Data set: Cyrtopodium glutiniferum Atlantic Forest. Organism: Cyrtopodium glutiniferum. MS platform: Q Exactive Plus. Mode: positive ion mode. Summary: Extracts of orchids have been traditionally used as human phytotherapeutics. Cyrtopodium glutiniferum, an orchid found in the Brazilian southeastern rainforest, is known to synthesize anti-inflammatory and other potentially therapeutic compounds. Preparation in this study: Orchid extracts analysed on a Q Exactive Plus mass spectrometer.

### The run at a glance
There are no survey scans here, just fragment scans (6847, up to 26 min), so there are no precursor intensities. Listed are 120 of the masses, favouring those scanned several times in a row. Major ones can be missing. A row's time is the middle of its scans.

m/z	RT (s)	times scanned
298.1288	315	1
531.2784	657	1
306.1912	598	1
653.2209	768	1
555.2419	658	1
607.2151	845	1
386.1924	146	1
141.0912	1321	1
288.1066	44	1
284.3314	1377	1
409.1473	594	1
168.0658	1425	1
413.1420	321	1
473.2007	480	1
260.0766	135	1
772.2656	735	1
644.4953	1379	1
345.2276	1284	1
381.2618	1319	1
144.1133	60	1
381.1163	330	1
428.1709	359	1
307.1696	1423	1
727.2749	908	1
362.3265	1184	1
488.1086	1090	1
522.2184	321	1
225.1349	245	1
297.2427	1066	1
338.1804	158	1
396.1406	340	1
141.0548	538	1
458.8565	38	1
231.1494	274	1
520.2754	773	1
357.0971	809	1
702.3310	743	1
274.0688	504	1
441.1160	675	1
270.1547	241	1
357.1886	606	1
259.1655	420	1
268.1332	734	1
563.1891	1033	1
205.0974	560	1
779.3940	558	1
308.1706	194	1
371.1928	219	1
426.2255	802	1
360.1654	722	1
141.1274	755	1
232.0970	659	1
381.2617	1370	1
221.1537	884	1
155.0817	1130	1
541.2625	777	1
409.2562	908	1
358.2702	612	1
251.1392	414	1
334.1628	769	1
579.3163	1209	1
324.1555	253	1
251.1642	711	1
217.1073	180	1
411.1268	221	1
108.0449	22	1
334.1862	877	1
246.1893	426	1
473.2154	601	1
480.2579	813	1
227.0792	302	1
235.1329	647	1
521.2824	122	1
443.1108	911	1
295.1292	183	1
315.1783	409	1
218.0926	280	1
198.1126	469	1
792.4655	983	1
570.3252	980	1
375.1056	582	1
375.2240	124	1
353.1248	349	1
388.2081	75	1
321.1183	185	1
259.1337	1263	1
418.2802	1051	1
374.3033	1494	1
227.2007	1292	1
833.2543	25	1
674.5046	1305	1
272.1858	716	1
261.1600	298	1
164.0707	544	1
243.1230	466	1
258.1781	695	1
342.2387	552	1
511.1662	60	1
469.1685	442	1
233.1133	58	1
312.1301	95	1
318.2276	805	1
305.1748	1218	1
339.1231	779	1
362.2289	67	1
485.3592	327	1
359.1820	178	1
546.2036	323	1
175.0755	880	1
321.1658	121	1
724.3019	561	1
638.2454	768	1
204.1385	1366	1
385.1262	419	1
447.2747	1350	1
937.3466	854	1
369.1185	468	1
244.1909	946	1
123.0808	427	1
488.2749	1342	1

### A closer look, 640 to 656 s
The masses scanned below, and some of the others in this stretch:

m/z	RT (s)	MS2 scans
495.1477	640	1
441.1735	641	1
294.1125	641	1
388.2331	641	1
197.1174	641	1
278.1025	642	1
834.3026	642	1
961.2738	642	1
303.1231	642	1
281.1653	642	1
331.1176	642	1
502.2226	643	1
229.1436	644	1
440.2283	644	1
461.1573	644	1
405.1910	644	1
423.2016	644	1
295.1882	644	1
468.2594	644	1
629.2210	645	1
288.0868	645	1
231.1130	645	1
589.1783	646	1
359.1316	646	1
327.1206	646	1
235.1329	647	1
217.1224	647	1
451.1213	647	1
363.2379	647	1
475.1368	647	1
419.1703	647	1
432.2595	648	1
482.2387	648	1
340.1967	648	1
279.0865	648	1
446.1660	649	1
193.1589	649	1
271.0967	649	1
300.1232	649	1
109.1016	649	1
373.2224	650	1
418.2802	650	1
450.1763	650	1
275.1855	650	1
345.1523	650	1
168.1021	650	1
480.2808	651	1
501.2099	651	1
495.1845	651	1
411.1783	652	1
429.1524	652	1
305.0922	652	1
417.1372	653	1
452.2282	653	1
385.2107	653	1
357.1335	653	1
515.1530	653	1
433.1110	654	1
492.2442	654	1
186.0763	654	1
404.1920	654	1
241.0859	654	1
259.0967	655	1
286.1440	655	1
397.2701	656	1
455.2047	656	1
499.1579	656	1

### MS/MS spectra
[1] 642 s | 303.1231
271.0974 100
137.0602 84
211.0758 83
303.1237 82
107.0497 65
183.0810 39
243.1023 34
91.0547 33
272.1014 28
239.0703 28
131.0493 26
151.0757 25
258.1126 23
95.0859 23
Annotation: Ion C17H19O5+, likely [M+H]+ of C17H18O5; structure open. (p = 0.83).
Fragment ions:
- m/z 91.0547 C7H7+
- m/z 95.0859 C7H11+
- m/z 107.0497 C7H7O+ (C10H12O4 lost)
- m/z 131.0493 C9H7O+ (C8H12O4 lost)
- m/z 137.0602 C8H9O2+ (C9H10O3 lost)
- m/z 151.0757 C9H11O2+ (C8H8O3 lost)
- m/z 183.0810 C13H11O+ (C4H8O4 lost)
- m/z 211.0758 C14H11O2+ (C3H8O3 lost)
- m/z 243.1023 C15H15O3+ (C2H4O2 lost)
- m/z 271.0974 C16H15O4+ (CH4O lost)
- m/z 303.1237 C17H19O5+ (precursor)

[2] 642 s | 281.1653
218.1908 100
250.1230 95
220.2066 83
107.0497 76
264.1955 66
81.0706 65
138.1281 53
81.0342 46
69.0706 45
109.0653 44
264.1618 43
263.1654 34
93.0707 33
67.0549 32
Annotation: Neutral losses: CH5N to 250.1230. Low-mass fragments fit 109.0653 C7H9O+, 107.0497 C7H7O+, 93.0707 C7H9+, 81.0706 C6H9+, 81.0342 C5H5O+, 69.0706 C5H9+, 67.0549 C5H7+. No confident formula. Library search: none.

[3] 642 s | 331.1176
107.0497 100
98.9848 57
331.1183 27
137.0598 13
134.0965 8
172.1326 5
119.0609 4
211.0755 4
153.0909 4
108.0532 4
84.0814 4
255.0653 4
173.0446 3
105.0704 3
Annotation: Ion formula probably C18H19O6+. (p = 0.64).
Fragment ions:
- m/z 107.0497 C7H7O+
- m/z 137.0598 C8H9O2+ (C10H10O4 lost)
- m/z 211.0755 C14H11O2+ (C4H8O4 lost)
- m/z 331.1183 C18H19O6+ (precursor)

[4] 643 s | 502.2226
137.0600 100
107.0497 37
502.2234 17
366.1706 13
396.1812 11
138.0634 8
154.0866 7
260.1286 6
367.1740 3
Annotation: Low-mass fragments fit 154.0866 C8H12NO2+, 107.0497 C7H7O+. Candidate ion formulas, none certain: C22H36N3O8S+, score 0.12. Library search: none.

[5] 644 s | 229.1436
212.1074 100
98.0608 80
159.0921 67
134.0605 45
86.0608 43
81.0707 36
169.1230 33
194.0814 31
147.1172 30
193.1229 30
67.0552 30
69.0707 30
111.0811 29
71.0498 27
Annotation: Neutral losses: 2 H2O to 193.1229, C2H4O2 to 169.1230. Low-mass fragments fit 169.1230 C10H17O2+, 159.0921 C10H11N2+, 111.0811 C7H11O+, 81.0707 C6H9+, 71.0498 C4H7O+. Commonly read as 159.0921 (tryptophan immonium), though other structures fit. No confident formula. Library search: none.

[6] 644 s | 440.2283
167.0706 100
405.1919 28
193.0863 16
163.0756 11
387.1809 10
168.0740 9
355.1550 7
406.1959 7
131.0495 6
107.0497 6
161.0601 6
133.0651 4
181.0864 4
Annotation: Tentatively 5,5'-Dimethoxysecoisolariciresinol, COc1cc(CC(CO)C(CO)Cc2cc(OC)c(O)c(OC)c2)cc(OC)c1O (C22H30O8, [M+NH4]+). (p = 0.53).
Possible structures for C22H30O8 [M+NH4]+ (probability):
- 5,5'-Dimethoxysecoisolariciresinol, COc1cc(CC(CO)C(CO)Cc2cc(OC)c(O)c(OC)c2)cc(OC)c1O, p=53%
- other, p=47%
Fragment ions:
- m/z 107.0497 C7H7O+
- m/z 131.0495 C9H7O+
- m/z 161.0601 C10H9O2+
- m/z 163.0756 C10H11O2+
- m/z 167.0706 C9H11O3+
- m/z 193.0863 C11H13O3+
- m/z 355.1550 C21H23O5+
- m/z 387.1809 C22H27O6+ (2 H2O + NH3 lost)
- m/z 405.1919 C22H29O7+ (H2O + NH3 lost)

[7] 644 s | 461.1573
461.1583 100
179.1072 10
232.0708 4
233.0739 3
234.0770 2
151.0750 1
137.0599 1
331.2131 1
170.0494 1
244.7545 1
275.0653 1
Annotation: Elutes with scan 6, and the two masses fit one molecule, C22H30O8, as [M+NH4]+ there and [M+K]+ here. That would make the ion C22H30KO8+.
Fragment ions:
- m/z 137.0599 C8H9O2+
- m/z 151.0750 C9H11O2+
- m/z 179.1072 C11H15O2+
- m/z 233.0739 C15H14K+
- m/z 461.1583 C22H30KO8+ (precursor)

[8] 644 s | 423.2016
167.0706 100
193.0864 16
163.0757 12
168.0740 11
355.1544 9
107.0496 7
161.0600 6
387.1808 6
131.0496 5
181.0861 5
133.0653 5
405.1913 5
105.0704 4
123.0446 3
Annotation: Appears at about the same time as scan 6, and the two masses fit one molecule, C22H30O8, as [M+NH4]+ there and [M+H]+ here. Tentatively 5,5'-Dimethoxysecoisolariciresinol, COc1cc(CC(CO)C(CO)Cc2cc(OC)c(O)c(OC)c2)cc(OC)c1O (C22H30O8, [M+H]+). (p = 0.55).
Possible structures for C22H30O8 [M+H]+ (probability):
- 5,5'-Dimethoxysecoisolariciresinol, COc1cc(CC(CO)C(CO)Cc2cc(OC)c(O)c(OC)c2)cc(OC)c1O, p=55%
- COc1cc(CC(O)C(O)CC(O)CCc2cc(OC)c(O)c(OC)c2)ccc1O, p=4%
- other, p=41%
Fragment ions:
- m/z 107.0496 C7H7O+
- m/z 131.0496 C9H7O+
- m/z 133.0653 C9H9O+
- m/z 161.0600 C10H9O2+
- m/z 163.0757 C10H11O2+
- m/z 167.0706 C9H11O3+
- m/z 181.0861 C10H13O3+
- m/z 193.0864 C11H13O3+
- m/z 387.1808 C22H27O6+ (2 H2O lost)
- m/z 405.1913 C22H29O7+ (H2O lost)

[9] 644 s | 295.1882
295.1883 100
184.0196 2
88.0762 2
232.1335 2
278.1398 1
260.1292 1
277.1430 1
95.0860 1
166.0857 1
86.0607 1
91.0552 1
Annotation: Low-mass fragments fit 95.0860 C7H11+, 88.0762 C4H10NO+, 86.0607 C4H8NO+. No confident formula. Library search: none.

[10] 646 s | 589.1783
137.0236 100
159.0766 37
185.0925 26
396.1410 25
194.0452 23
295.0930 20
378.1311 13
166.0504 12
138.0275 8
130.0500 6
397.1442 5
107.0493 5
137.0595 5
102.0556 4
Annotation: Ion formula probably C26H29N4O12+. (p = 0.68).
Fragment ions:
- m/z 102.0556 C4H8NO2+
- m/z 107.0493 C7H7O+
- m/z 130.0500 C5H8NO3+
- m/z 137.0236 C7H5O3+
- m/z 137.0595 C8H9O2+
- m/z 159.0766 C6H11N2O3+
- m/z 166.0504 C8H8NO3+
- m/z 185.0925 C8H13N2O3+
- m/z 194.0452 C9H8NO4+
- m/z 295.0930 C13H15N2O6+
- m/z 378.1311 C17H20N3O7+
- m/z 396.1410 C17H22N3O8+ (C9H7NO4 lost)

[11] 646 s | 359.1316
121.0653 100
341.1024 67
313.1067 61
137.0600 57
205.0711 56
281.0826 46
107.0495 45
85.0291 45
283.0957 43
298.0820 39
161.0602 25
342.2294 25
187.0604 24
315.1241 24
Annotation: Low-mass fragments fit 121.0653 C8H9O+, 107.0495 C7H7O+, 85.0291 C4H5O2+. No confident formula. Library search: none.

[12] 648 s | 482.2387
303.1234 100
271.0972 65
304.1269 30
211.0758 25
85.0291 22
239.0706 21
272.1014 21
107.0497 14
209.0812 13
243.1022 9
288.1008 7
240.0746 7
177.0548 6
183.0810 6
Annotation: Ion C24H36NO9+, likely [M+NH4]+ of C24H32O9; structure open. This scan alone may not settle the call. (p = 0.88).
Fragment ions:
- m/z 85.0291 C4H5O2+
- m/z 107.0497 C7H7O+
- m/z 177.0548 C10H9O3+
- m/z 183.0810 C13H11O+
- m/z 209.0812 C11H13O4+
- m/z 211.0758 C14H11O2+
- m/z 239.0706 C15H11O3+
- m/z 243.1022 C15H15O3+
- m/z 303.1234 C17H19O5+ (C7H17NO4 lost)

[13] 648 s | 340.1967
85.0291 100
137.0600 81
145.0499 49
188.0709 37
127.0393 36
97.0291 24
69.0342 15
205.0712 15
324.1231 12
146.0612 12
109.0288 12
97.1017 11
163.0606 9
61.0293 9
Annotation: Ion C14H30NO8+, likely [M+NH4]+ of C14H26O8; structure open. (p = 0.98).
Possible structures for C14H26O8 [M+NH4]+ (probability):
- CCCCCCC(OC1OC(CO)C(O)C(O)C1O)C(=O)O (in silico), p=13%
- other, p=87%
Fragment ions:
- m/z 61.0293 C2H5O2+
- m/z 69.0342 C4H5O+
- m/z 85.0291 C4H5O2+
- m/z 97.0291 C5H5O2+
- m/z 97.1017 C7H13+
- m/z 109.0288 C6H5O2+
- m/z 127.0393 C6H7O3+
- m/z 137.0600 C8H9O2+
- m/z 145.0499 C6H9O4+
- m/z 163.0606 C6H11O5+ (C8H19NO3 lost)

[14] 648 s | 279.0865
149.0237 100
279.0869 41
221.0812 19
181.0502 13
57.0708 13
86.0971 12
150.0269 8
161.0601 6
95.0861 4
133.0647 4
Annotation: Best formula C14H14O6 as [M+H]+; not identified further.
Fragment ions:
- m/z 57.0708 C4H9+
- m/z 149.0237 C8H5O3+ (C6H10O3 lost)
- m/z 161.0601 C10H9O2+ (C4H6O4 lost)
- m/z 181.0502 C9H9O4+ (C5H6O2 lost)
- m/z 221.0812 C12H13O4+ (C2H2O2 lost)
- m/z 279.0869 C14H15O6+ (precursor)

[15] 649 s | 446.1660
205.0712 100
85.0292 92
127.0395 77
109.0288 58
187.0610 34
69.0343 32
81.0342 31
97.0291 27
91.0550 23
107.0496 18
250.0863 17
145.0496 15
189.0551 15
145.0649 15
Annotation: Ion C19H28NO11+, likely [M+NH4]+ of C19H24O11; structure open. (p = 0.99).
Fragment ions:
- m/z 69.0343 C4H5O+
- m/z 81.0342 C5H5O+
- m/z 85.0292 C4H5O2+
- m/z 91.0550 C7H7+
- m/z 97.0291 C5H5O2+
- m/z 107.0496 C7H7O+
- m/z 109.0288 C6H5O2+
- m/z 127.0395 C6H7O3+
- m/z 145.0496 C6H9O4+
- m/z 145.0649 C10H9O+
- m/z 187.0610 C8H11O5+
- m/z 189.0551 C11H9O3+
- m/z 205.0712 C8H13O6+

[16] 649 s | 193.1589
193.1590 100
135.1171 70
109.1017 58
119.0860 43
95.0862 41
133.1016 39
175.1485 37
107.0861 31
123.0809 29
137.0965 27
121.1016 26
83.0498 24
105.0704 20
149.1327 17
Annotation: The ion is C13H21O+. (p = 1.00).
Fragment ions:
- m/z 83.0498 C5H7O+ (C8H14 lost)
- m/z 95.0862 C7H11+ (C6H10O lost)
- m/z 105.0704 C8H9+ (C5H12O lost)
- m/z 107.0861 C8H11+ (C5H10O lost)
- m/z 109.1017 C8H13+ (C5H8O lost)
- m/z 119.0860 C9H11+ (C4H10O lost)
- m/z 121.1016 C9H13+ (C4H8O lost)
- m/z 123.0809 C8H11O+ (C5H10 lost)
- m/z 133.1016 C10H13+ (C3H8O lost)
- m/z 135.1171 C10H15+ (C3H6O lost)
- m/z 137.0965 C9H13O+ (C4H8 lost)
- m/z 149.1327 C11H17+ (C2H4O lost)
- m/z 175.1485 C13H19+ (H2O lost)
- m/z 193.1590 C13H21O+ (precursor)

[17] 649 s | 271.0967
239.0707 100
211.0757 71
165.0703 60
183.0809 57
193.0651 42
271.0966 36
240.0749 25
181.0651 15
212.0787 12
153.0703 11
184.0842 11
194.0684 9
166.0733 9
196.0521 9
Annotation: The ion is C16H15O4+. (p = 1.00).
Fragment ions:
- m/z 153.0703 C12H9+ (C4H6O4 lost)
- m/z 165.0703 C13H9+ (C3H6O4 lost)
- m/z 181.0651 C13H9O+ (C3H6O3 lost)
- m/z 183.0809 C13H11O+ (C3H4O3 lost)
- m/z 193.0651 C14H9O+ (C2H6O3 lost)
- m/z 211.0757 C14H11O2+ (C2H4O2 lost)
- m/z 239.0707 C15H11O3+ (CH4O lost)
- m/z 271.0966 C16H15O4+ (precursor)

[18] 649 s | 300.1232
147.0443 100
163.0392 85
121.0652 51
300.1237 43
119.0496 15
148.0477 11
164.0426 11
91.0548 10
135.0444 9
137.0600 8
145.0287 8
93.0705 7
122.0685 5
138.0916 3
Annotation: The ion is C17H18NO4+. (p = 1.00).
Fragment ions:
- m/z 91.0548 C7H7+
- m/z 93.0705 C7H9+
- m/z 119.0496 C8H7O+ (C9H11NO3 lost)
- m/z 121.0652 C8H9O+ (C9H9NO3 lost)
- m/z 135.0444 C8H7O2+ (C9H11NO2 lost)
- m/z 137.0600 C8H9O2+ (C9H9NO2 lost)
- m/z 145.0287 C9H5O2+ (C8H13NO2 lost)
- m/z 147.0443 C9H7O2+ (C8H11NO2 lost)
- m/z 163.0392 C9H7O3+ (C8H11NO lost)
- m/z 300.1237 C17H18NO4+ (precursor)

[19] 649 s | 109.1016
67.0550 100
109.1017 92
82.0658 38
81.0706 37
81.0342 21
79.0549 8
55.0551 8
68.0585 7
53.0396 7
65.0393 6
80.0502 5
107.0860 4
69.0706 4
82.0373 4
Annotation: The ion is C8H13+. (p = 1.00).
Fragment ions:
- m/z 53.0396 C4H5+ (C4H8 lost)
- m/z 55.0551 C4H7+ (C4H6 lost)
- m/z 65.0393 C5H5+ (C3H8 lost)
- m/z 67.0550 C5H7+ (C3H6 lost)
- m/z 69.0706 C5H9+ (C3H4 lost)
- m/z 79.0549 C6H7+ (C2H6 lost)
- m/z 81.0706 C6H9+ (C2H4 lost)
- m/z 109.1017 C8H13+ (precursor)

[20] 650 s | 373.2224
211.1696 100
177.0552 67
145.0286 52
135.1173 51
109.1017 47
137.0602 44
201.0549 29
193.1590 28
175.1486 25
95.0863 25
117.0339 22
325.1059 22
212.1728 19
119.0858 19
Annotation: Ion C19H33O7+, likely [M+H]+ of C19H32O7; structure open. (p = 0.99).
Fragment ions:
- m/z 95.0863 C7H11+
- m/z 109.1017 C8H13+
- m/z 117.0339 C8H5O+
- m/z 119.0858 C9H11+
- m/z 135.1173 C10H15+
- m/z 137.0602 C8H9O2+
- m/z 145.0286 C9H5O2+
- m/z 175.1486 C13H19+ (C6H14O7 lost)
- m/z 177.0552 C10H9O3+
- m/z 193.1590 C13H21O+ (C6H12O6 lost)
- m/z 201.0549 C12H9O3+
- m/z 211.1696 C13H23O2+ (C6H10O5 lost)

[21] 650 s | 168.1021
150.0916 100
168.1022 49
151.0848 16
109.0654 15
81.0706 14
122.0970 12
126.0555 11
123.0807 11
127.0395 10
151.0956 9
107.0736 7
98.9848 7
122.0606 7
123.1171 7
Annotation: The ion is C9H14NO2+. (p = 1.00).
Fragment ions:
- m/z 81.0706 C6H9+ (C3H5NO2 lost)
- m/z 109.0654 C7H9O+ (C2H5NO lost)
- m/z 122.0606 C7H8NO+ (C2H6O lost)
- m/z 122.0970 C8H12N+ (CH2O2 lost)
- m/z 123.0807 C8H11O+ (CH3NO lost)
- m/z 126.0555 C6H8NO2+ (C3H6 lost)
- m/z 150.0916 C9H12NO+ (H2O lost)
- m/z 168.1022 C9H14NO2+ (precursor)

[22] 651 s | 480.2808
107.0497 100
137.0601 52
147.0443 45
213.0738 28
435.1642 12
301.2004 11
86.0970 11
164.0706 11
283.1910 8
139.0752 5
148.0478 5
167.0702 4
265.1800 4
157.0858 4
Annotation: Low-mass fragments fit 107.0497 C7H7O+, 86.0970 C5H12N+. No confident formula. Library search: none.

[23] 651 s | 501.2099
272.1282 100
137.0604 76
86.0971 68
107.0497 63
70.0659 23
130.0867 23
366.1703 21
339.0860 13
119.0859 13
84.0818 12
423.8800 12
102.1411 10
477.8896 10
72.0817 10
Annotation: Low-mass fragments fit 137.0604 C8H9O2+, 130.0867 C6H12NO2+, 119.0859 C9H11+, 107.0497 C7H7O+, 86.0971 C5H12N+. Commonly read as 86.0971 (leucine or isoleucine immonium), though other structures fit. No confident formula. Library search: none.

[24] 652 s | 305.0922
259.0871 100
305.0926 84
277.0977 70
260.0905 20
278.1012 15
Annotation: Ion C18H13N2O3+, likely [M+H]+ of C18H12N2O3; structure open. (p = 0.98).
Possible structures for C18H12N2O3 [M+H]+ (probability):
- O=C(O)c1cc2c([nH]c3ccccc32)c(-c2ccc(O)cc2)n1, p=47%
- O=C(O)c1cc2c([nH]c3ccccc32)c(-c2cccc(O)c2)n1, p=13%
- 6-phenoxy-9H-pyrido[3,4-b]indole-3-carboxylic acid, O=C(O)c1cc2c(cn1)[nH]c1ccc(Oc3ccccc3)cc12, p=5%
- other, p=35%
Fragment ions:
- m/z 259.0871 C17H11N2O+ (CH2O2 lost)
- m/z 277.0977 C17H13N2O2+ (CO lost)
- m/z 305.0926 C18H13N2O3+ (precursor)

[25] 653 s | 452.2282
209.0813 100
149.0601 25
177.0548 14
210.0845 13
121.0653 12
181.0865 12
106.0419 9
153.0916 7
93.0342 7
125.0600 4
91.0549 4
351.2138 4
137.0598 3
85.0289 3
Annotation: Ion C23H34NO8+, likely [M+NH4]+ of C23H30O8; structure open. (p = 0.99).
Possible structures for C23H30O8 [M+NH4]+ (probability):
- Myristicanol A, COc1cc(C(O)C(C)Oc2c(OC)cc(C=CCO)cc2OC)cc(OC)c1OC, p=15%
- COc1cc(C(OC)C(C)Oc2c(OC)cc(C=CCO)cc2OC)cc(OC)c1O (in silico), p=8%
- other, p=77%
Fragment ions:
- m/z 93.0342 C6H5O+
- m/z 121.0653 C8H9O+
- m/z 149.0601 C9H9O2+
- m/z 153.0916 C9H13O2+
- m/z 177.0548 C10H9O3+
- m/z 181.0865 C10H13O3+
- m/z 209.0813 C11H13O4+

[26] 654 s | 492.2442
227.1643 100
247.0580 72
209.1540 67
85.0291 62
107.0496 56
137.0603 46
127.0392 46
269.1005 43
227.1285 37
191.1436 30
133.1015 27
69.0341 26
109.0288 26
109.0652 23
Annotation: Ion formula probably C22H38NO11+. (p = 0.63).
Fragment ions:
- m/z 69.0341 C4H5O+
- m/z 85.0291 C4H5O2+
- m/z 107.0496 C7H7O+
- m/z 109.0288 C6H5O2+
- m/z 109.0652 C7H9O+
- m/z 127.0392 C6H7O3+
- m/z 133.1015 C10H13+
- m/z 137.0603 C8H9O2+
- m/z 191.1436 C13H19O+
- m/z 209.1540 C13H21O2+
- m/z 227.1285 C12H19O4+
- m/z 227.1643 C13H23O3+

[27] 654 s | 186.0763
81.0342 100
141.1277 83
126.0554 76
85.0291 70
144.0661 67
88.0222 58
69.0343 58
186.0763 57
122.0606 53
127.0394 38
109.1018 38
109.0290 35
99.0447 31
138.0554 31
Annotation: The ion is C8H12NO4+. (p = 1.00).
Fragment ions:
- m/z 69.0343 C4H5O+ (C4H7NO3 lost)
- m/z 81.0342 C5H5O+ (C3H7NO3 lost)
- m/z 85.0291 C4H5O2+ (C4H7NO2 lost)
- m/z 99.0447 C5H7O2+ (C3H5NO2 lost)
- m/z 109.0290 C6H5O2+ (C2H7NO2 lost)
- m/z 122.0606 C7H8NO+ (CH2O2 + H2O lost)
- m/z 126.0554 C6H8NO2+ (C2H4O2 lost)
- m/z 127.0394 C6H7O3+ (C2H5NO lost)
- m/z 138.0554 C7H8NO2+ (CH4O2 lost)
- m/z 144.0661 C6H10NO3+ (C2H2O lost)
- m/z 186.0763 C8H12NO4+ (precursor)

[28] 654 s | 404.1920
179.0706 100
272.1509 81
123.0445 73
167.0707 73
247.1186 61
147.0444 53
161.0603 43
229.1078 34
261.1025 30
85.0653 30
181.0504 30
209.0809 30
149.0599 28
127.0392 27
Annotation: The ion is C18H30NO9+. (p = 0.96).
Fragment ions:
- m/z 85.0653 C5H9O+
- m/z 123.0445 C7H7O2+
- m/z 127.0392 C6H7O3+
- m/z 147.0444 C9H7O2+
- m/z 149.0599 C9H9O2+
- m/z 161.0603 C10H9O2+
- m/z 167.0707 C9H11O3+
- m/z 179.0706 C10H11O3+
- m/z 181.0504 C9H9O4+
- m/z 209.0809 C11H13O4+ (C7H17NO5 lost)
- m/z 229.1078 C11H17O5+ (C7H13NO4 lost)
- m/z 247.1186 C11H19O6+ (C7H11NO3 lost)
- m/z 272.1509 C13H22NO5+ (C5H8O4 lost)

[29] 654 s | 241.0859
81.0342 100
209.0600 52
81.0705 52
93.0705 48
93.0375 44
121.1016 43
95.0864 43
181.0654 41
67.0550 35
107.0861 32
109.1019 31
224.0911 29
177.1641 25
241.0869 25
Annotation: Ion formula probably C15H13O3+. Another ion of the same compound would help confirm this.

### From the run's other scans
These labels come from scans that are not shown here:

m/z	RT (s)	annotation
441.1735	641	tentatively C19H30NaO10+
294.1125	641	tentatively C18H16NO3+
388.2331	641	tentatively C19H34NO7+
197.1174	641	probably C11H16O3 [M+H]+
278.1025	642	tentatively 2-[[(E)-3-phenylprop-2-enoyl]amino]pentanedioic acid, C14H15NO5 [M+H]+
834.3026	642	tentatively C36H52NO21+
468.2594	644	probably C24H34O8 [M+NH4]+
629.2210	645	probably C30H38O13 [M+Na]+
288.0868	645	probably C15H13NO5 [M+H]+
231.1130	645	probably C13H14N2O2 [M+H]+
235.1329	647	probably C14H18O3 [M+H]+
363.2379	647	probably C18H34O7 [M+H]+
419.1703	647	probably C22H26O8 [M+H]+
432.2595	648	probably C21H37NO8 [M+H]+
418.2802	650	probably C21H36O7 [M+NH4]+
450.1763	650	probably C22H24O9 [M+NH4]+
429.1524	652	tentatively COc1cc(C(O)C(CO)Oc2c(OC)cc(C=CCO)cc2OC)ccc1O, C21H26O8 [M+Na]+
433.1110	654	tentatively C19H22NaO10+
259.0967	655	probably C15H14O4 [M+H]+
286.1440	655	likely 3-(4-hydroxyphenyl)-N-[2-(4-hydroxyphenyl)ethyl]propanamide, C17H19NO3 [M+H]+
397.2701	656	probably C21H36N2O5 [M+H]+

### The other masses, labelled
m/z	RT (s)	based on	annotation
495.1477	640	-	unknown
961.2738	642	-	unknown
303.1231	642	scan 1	probably C17H18O5 [M+H]+
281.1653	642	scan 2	unknown
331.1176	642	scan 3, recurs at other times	tentatively C18H19O6+ (perhaps background, or a peak's tail)
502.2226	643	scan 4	unknown
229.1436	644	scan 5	unknown
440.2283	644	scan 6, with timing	probably [M+NH4]+ of the molecule that gives 423.2016 (tentatively 5,5'-Dimethoxysecoisolariciresinol)
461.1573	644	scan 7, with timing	probably [M+K]+ of the molecule that gives 423.2016 (tentatively 5,5'-Dimethoxysecoisolariciresinol)
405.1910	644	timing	probably [M+H-H2O]+ of the molecule that gives 423.2016 (tentatively 5,5'-Dimethoxysecoisolariciresinol)
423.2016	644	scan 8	tentatively 5,5'-Dimethoxysecoisolariciresinol, C22H30O8 [M+H]+
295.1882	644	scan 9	unknown
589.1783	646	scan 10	tentatively C26H29N4O12+
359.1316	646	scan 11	unknown
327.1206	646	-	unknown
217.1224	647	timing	probably [M+H-H2O]+ of the molecule that gives 235.1329 (C14H18O3)
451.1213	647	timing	probably [M+Na]+ of the molecule that gives 446.1660 (C19H24O11)
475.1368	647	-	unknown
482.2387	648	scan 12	probably C24H32O9 [M+NH4]+
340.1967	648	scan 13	probably C14H26O8 [M+NH4]+
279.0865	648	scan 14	probably C14H14O6 [M+H]+
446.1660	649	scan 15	probably C19H24O11 [M+NH4]+
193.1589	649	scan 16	C13H21O+
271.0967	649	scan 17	C16H15O4+
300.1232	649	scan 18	C17H18NO4+
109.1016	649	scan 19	C8H13+
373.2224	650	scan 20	probably C19H32O7 [M+H]+
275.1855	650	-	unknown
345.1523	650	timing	probably [M+Na]+ of the molecule that gives 340.1967 (C14H26O8)
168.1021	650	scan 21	C9H14NO2+
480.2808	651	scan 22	unknown
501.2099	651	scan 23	unknown
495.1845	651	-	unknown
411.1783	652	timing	probably [M+K]+ of the molecule that gives 373.2224 (C19H32O7)
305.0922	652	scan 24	probably C18H12N2O3 [M+H]+
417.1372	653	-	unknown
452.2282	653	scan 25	probably C23H30O8 [M+NH4]+
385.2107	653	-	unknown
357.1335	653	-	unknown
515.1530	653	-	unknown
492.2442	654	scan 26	tentatively C22H38NO11+
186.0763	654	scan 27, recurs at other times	C8H12NO4+ (perhaps background, or a peak's tail)
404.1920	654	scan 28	C18H30NO9+
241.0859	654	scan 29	tentatively C15H13O3+
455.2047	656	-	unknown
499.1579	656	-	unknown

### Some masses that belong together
- At 644 s, 4 masses probably come from one molecule, tentatively 5,5'-Dimethoxysecoisolariciresinol (C22H30O8): 423.2016 [M+H]+, 440.2283 [M+NH4]+, 461.1573 [M+K]+ and 405.1910 [M+H-H2O]+.
- At 647 s, 2 masses probably come from one molecule, C14H18O3: 235.1329 [M+H]+ and 217.1224 [M+H-H2O]+.
- At 648 s, 2 masses probably come from one molecule, C14H26O8: 340.1967 [M+NH4]+ and 345.1523 [M+Na]+.
- At 649 s, 2 masses probably come from one molecule, C19H24O11: 446.1660 [M+NH4]+ and 451.1213 [M+Na]+.
- At 650 s, 2 masses probably come from one molecule, C19H32O7: 373.2224 [M+H]+ and 411.1783 [M+K]+.